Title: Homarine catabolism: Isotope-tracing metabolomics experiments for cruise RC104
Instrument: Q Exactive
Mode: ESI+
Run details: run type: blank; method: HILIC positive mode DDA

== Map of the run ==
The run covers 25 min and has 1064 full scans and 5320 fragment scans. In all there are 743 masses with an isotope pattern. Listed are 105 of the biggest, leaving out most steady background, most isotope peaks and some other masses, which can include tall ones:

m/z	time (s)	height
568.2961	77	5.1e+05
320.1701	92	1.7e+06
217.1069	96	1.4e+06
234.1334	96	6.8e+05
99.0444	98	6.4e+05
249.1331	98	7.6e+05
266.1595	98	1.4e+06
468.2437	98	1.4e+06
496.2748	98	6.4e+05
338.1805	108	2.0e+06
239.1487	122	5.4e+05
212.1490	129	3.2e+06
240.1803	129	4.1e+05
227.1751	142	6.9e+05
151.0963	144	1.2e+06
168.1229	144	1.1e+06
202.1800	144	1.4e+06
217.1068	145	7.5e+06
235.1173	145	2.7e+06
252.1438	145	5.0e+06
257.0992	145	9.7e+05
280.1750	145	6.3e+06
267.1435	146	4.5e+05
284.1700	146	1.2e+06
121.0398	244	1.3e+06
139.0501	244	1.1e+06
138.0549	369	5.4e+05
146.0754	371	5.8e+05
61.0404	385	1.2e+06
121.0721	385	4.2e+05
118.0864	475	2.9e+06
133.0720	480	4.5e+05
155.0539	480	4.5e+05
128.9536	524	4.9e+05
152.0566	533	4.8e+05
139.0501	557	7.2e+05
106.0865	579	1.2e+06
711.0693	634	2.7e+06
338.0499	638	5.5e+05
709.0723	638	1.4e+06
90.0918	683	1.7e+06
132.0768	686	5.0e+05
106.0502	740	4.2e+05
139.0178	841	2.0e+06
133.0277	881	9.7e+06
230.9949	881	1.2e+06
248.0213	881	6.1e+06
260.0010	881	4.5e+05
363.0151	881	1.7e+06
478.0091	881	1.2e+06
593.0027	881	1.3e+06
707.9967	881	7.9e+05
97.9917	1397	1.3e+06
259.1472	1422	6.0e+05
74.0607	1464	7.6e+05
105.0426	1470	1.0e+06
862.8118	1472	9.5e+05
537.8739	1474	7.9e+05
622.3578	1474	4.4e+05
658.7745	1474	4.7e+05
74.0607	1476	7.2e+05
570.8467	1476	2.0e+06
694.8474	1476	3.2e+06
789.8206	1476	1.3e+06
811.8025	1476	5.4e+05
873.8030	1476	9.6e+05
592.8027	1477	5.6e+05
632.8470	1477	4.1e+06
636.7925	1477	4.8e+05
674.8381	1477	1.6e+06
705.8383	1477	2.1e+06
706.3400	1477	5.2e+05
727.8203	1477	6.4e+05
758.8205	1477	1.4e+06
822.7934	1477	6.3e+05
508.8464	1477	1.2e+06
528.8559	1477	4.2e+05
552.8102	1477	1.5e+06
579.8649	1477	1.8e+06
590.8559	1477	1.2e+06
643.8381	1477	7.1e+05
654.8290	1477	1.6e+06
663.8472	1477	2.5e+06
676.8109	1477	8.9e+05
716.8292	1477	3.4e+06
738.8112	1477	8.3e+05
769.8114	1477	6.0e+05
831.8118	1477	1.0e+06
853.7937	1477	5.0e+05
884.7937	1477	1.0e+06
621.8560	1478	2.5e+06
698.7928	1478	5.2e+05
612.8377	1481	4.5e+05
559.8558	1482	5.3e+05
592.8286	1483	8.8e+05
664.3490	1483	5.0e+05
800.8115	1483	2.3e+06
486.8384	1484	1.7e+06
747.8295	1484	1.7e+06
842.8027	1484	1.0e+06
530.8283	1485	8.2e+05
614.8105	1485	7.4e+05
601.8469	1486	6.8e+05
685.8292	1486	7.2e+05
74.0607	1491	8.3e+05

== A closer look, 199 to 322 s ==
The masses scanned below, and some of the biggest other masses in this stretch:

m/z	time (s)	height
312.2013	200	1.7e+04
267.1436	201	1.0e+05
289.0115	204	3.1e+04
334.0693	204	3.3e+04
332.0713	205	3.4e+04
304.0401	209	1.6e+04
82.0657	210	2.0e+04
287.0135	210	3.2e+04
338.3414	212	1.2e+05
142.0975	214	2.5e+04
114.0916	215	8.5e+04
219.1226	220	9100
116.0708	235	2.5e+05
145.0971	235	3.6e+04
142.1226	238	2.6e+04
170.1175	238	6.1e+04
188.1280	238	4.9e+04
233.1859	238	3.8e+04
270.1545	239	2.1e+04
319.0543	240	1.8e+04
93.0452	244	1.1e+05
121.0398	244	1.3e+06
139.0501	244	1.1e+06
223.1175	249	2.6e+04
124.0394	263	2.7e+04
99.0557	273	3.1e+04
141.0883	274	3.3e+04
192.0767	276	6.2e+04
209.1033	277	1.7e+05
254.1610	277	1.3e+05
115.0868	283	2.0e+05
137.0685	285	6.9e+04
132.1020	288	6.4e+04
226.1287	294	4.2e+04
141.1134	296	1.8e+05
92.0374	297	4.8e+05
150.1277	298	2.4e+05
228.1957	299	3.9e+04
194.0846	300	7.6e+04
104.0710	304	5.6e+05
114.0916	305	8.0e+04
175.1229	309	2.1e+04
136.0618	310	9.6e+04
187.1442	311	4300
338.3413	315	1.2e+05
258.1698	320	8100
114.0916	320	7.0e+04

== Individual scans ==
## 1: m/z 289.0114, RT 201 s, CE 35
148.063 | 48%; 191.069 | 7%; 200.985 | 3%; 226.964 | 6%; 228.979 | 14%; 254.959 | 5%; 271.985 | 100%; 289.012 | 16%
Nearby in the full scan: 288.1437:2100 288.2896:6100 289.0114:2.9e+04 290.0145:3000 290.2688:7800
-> Likely inorganic or metal-containing ion.

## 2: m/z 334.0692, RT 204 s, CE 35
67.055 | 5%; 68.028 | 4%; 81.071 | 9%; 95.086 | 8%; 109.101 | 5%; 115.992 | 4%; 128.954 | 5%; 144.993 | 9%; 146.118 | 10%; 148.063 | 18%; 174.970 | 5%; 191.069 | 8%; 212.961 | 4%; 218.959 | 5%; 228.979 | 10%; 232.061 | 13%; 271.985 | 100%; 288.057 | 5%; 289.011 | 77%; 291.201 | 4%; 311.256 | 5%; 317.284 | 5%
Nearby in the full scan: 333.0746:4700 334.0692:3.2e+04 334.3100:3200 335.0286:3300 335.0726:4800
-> Precursor loses C2H7N to 289.011. By mass alone: 95.086 C7H11+, 81.071 C6H9+, 67.055 C5H7+. No confident formula. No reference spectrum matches.

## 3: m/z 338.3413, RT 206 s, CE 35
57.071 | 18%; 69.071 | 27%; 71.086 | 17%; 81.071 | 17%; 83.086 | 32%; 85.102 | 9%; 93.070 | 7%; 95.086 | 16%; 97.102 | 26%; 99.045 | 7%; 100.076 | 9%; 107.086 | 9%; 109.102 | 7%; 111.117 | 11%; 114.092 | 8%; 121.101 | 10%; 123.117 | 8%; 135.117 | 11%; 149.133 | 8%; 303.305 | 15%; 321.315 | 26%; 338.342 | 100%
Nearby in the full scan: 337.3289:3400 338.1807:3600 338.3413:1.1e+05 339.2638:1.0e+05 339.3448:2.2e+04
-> FA 22:1 amide, C22H43NO, [M+H]+ (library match).

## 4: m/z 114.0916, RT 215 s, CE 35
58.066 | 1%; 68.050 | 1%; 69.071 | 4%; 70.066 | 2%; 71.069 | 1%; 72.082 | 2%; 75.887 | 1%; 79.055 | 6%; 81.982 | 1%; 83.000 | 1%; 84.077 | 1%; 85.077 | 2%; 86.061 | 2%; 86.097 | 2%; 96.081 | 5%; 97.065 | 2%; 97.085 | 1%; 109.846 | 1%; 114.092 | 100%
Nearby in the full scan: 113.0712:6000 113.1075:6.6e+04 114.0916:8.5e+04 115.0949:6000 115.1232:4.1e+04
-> Precursor loses NH3 to 97.065, H2O to 96.081, H2O + NH3 to 79.055, CH3NO to 69.071. Likely formula C6H11NO ([M+H]+, ion C6H12NO+).
Chance of each structure for C6H13NO2 [M+H-H2O]+: Aminocaproic acid, NCCCCCC(=O)O, p=0.08 | Leucine, CC(C)CC(N)C(=O)O, p=0.03 | other, p=0.89

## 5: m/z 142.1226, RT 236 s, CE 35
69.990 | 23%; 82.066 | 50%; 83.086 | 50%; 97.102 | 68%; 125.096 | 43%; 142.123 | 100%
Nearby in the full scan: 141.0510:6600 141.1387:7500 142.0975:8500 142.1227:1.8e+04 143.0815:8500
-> Precursor loses NH3 to 125.096, CH3NO to 97.102. Likely formula C8H15NO ([M+H]+, ion C8H16NO+). The spectrum may be mixed.

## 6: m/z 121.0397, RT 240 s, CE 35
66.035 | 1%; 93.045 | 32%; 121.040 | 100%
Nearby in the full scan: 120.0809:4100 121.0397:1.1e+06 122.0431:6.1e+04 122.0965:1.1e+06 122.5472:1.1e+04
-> Peaks explained: 93.045 C5H5N2+, 66.035 C4H4N+. Composition C6H5N2O+; not identified further.
Chance of each structure for C6H4N2O [M+H]+: 2-formylpyrrole-1-carbonitrile, N#Cn1cccc1C=O, p=0.04 | pyrrolo[1,2-a]imidazol-5-one, O=C1C=Cc2nccn21, p=0.04 | 5-formyl-1H-pyrrole-2-carbonitrile, N#Cc1ccc(C=O)[nH]1, p=0.04 | other, p=0.88

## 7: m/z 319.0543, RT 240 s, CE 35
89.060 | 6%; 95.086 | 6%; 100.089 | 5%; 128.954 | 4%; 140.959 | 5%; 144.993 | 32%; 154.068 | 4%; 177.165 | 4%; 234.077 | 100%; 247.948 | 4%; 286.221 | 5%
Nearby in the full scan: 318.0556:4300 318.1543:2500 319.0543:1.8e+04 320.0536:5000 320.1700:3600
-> By mass alone: 95.086 C7H11+, 89.060 C4H9O2+. No confident formula. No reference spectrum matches.

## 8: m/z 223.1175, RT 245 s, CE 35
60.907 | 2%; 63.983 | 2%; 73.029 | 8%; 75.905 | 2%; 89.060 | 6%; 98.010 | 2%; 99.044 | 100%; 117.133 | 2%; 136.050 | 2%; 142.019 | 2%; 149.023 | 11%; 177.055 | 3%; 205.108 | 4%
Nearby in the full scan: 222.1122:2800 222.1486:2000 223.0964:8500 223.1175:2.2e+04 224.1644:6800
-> Likely formula C9H18O6 ([M+H]+, ion C9H19O6+).
Chance of each structure for C9H18O6 [M+H]+: O=C(CCOCCOCCO)OCCO (in silico), p=0.07 | O=C(CCO)OCCOCCOCCO (in silico), p=0.07 | 2-[1,1-bis(2-hydroxyethoxy)prop-1-en-2-yloxy]ethanol, CC(OCCO)=C(OCCO)OCCO, p=0.05 | other, p=0.81

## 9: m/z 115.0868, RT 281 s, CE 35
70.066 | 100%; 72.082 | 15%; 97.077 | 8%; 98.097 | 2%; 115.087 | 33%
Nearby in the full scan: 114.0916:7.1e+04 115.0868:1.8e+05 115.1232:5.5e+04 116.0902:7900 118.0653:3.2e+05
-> Precursor loses HNCO to 72.082, CH3NO to 70.066. Assigned ions: 97.077 C5H9N2+, 72.082 C4H10N+, 70.066 C4H8N+. Likely formula C5H10N2O ([M+H]+, ion C5H11N2O+).
Chance of each structure: 3-aminopiperidin-2-one, NC1CCCNC1=O as [M+H]+, p=0.46 | Ornithine, NCCCC(N)C(=O)O as [M+H-H2O]+, p=0.18 | other, p=0.36

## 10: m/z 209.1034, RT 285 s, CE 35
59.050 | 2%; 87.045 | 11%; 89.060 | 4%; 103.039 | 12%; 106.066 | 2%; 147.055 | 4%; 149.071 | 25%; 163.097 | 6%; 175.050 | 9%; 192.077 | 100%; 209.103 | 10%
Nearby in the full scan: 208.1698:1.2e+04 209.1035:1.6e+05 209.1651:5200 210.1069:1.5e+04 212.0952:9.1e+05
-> Composition C9H13N4O2+; not identified further.

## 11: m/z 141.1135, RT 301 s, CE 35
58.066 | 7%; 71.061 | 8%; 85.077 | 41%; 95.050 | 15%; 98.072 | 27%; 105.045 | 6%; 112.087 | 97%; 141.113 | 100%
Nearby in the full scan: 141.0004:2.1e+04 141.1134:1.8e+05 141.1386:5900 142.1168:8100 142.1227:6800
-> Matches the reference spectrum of Methenamine. Formula C6H12N4, ion [M+H]+, structure C1N2CN3CN1CN(C2)C3.

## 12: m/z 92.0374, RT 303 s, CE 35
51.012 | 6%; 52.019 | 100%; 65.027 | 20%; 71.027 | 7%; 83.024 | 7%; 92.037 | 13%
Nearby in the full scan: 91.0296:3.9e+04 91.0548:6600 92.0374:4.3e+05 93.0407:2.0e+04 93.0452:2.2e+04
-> Precursor loses HCN to 65.027. No confident formula. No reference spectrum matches.

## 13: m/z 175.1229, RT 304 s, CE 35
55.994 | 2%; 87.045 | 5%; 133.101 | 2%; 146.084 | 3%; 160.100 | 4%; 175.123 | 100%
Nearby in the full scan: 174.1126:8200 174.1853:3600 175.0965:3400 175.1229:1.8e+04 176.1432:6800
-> Composition C11H15N2+; not identified further. A better scan would help confirm this.

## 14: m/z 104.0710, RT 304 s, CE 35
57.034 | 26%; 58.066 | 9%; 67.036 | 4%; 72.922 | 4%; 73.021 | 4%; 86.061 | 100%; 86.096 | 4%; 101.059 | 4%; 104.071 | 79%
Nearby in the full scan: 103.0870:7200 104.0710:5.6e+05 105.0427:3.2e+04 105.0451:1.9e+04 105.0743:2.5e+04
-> Precursor loses H2O to 86.061. [M+H]+ of C4H9NO2, probably 3-aminoisobutanoic acid, CC(CN)C(=O)O.
Chance of each structure for C4H9NO2 [M+H]+: 3-aminoisobutanoic acid, CC(CN)C(=O)O, p=0.80 | other, p=0.20

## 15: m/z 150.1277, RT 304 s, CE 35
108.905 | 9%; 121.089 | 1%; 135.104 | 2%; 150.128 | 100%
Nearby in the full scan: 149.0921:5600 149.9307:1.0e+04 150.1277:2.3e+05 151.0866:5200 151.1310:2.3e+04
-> Composition C10H16N+; not identified further.

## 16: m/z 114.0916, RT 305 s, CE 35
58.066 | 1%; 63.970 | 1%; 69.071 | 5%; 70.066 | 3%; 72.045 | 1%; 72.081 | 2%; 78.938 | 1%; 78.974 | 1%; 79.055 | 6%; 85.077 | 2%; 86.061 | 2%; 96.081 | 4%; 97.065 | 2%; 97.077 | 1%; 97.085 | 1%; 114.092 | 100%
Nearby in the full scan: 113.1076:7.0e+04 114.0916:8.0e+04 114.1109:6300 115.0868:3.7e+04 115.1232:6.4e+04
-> Precursor loses H2O to 96.081, H2O + NH3 to 79.055, C2H2O to 72.081, CH3NO to 69.071. Likely formula C6H11NO ([M+H]+, ion C6H12NO+).
Chance of each structure for C6H13NO2 [M+H-H2O]+: Aminocaproic acid, NCCCCCC(=O)O, p=0.08 | Leucine, CC(C)CC(N)C(=O)O, p=0.03 | other, p=0.89

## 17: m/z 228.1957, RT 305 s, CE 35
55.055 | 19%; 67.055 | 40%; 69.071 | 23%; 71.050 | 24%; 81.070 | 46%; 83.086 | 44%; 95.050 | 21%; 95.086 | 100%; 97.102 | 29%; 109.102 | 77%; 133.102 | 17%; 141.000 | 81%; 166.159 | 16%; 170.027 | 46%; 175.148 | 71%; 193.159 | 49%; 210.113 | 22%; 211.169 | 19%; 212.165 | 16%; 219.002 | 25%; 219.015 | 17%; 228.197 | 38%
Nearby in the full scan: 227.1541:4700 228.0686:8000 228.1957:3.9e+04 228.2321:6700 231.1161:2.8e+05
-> Precursor loses NH3 to 211.169, H2O + NH3 to 193.159. Fragment formulas: 193.159 C13H21O+, 175.148 C13H19+, 109.102 C8H13+, 95.086 C7H11+, 83.086 C6H11+, 81.070 C6H9+. Likely formula C13H25NO2 ([M+H]+, ion C13H26NO2+).
Chance of each structure for C13H25NO2 [M+H]+: 13-aminotridec-8-enoic acid, NCCCCC=CCCCCCCC(=O)O, p=0.33 | other, p=0.67

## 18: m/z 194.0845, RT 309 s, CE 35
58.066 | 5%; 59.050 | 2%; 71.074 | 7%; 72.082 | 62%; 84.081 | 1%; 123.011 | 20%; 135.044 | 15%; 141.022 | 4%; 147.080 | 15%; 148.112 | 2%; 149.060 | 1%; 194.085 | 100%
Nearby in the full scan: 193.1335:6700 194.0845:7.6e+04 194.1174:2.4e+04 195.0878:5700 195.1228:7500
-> Fragments: 123.011 C3H7O3S+, 72.082 C4H10N+, 58.066 C3H8N+. Ion formula probably C7H16NO3S+.

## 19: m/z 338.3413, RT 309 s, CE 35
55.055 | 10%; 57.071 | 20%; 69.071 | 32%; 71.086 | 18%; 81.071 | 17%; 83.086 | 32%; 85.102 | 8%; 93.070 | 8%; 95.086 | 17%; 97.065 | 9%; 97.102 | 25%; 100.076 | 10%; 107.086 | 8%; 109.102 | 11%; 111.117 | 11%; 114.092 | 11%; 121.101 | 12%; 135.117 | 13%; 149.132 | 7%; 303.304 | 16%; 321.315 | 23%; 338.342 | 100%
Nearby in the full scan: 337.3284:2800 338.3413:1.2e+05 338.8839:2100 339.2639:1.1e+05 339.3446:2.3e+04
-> Precursor loses NH3 to 321.315, H2O + NH3 to 303.304. Likely formula C22H43NO ([M+H]+, ion C22H44NO+).

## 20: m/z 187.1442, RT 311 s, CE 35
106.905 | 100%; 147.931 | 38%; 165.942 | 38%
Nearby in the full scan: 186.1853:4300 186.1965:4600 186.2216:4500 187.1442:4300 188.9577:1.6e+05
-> Ion formula probably C9H19N2O2+. Much of the strong signal is not assigned to this ion.

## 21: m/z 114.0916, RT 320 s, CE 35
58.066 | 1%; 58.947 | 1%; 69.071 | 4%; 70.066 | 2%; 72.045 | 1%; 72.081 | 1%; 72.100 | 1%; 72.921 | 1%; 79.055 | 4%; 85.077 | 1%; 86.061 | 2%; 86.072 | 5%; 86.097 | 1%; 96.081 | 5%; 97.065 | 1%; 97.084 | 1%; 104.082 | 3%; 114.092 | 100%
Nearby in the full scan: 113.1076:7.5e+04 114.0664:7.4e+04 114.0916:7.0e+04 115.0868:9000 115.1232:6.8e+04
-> Composition C6H12NO+; not identified further.
Chance of each structure: Caprolactam, OC1=NCCCCC1 as [M+H]+, p=0.11 | Leucine, CC(C)CC(N)C(=O)O as [M+H-H2O]+, p=0.04 | other, p=0.85

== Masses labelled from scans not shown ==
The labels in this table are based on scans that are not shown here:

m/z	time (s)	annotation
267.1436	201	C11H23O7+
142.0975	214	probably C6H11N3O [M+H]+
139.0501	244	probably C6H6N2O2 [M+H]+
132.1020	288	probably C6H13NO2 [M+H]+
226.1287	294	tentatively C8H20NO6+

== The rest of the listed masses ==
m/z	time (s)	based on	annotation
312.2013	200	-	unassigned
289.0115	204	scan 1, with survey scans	probably an isotope peak of 287.0135
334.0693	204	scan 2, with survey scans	probably an isotope peak of 332.0713
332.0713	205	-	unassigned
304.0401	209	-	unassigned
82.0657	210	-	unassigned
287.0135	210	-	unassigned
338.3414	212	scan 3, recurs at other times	putatively FA 22:1 amide, C22H43NO [M+H]+, usually a lab contaminant (perhaps background, or a peak's tail)
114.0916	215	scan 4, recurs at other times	probably C6H11NO [M+H]+ (perhaps background, or a peak's tail)
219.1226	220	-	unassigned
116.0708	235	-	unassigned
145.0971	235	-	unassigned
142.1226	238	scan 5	probably C8H15NO [M+H]+ (the spectrum may be mixed)
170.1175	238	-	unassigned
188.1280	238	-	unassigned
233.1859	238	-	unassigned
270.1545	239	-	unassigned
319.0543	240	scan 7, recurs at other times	unassigned (perhaps background, or a peak's tail)
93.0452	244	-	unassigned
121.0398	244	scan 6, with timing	probably [M+H-H2O]+ of the molecule that gives 139.0501 (C6H6N2O2)
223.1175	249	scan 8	probably C9H18O6 [M+H]+
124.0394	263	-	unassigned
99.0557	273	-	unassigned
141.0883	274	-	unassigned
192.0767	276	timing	probably an in-source fragment of the molecule that gives 209.1033 (C9H13N4O2+)
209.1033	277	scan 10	C9H13N4O2+
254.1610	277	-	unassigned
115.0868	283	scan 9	probably C5H10N2O [M+H]+
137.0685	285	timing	probably [M+Na]+ of the molecule that gives 115.0868 (C5H10N2O)
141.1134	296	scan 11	putatively Methenamine, C6H12N4 [M+H]+, usually a lab contaminant
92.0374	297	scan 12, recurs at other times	unassigned (perhaps background, or a peak's tail)
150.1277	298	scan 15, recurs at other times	probably C10H16N+ (perhaps background, or a peak's tail)
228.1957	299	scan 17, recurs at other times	probably C13H25NO2 [M+H]+ (perhaps background, or a peak's tail)
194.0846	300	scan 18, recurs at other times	tentatively C7H16NO3S+ (perhaps background, or a peak's tail)
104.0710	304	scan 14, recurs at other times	likely 3-aminoisobutanoic acid, C4H9NO2 [M+H]+ (perhaps background, or a peak's tail)
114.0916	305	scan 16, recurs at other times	probably C6H11NO [M+H]+ (perhaps background, or a peak's tail)
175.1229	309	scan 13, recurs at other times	probably C11H15N2+ (perhaps background, or a peak's tail)
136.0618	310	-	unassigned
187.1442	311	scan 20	tentatively C9H19N2O2+ (the spectrum may be mixed)
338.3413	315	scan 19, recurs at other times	probably C22H43NO [M+H]+ (perhaps background, or a peak's tail)
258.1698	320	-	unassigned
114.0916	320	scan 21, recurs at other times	C6H12NO+ (perhaps background, or a peak's tail)

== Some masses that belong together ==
- At 244 s, 2 masses probably come from one molecule, C6H6N2O2: 139.0501 [M+H]+ and 121.0398 [M+H-H2O]+.
- At 283 s, 2 masses probably come from one molecule, C5H10N2O: 115.0868 [M+H]+ and 137.0685 [M+Na]+.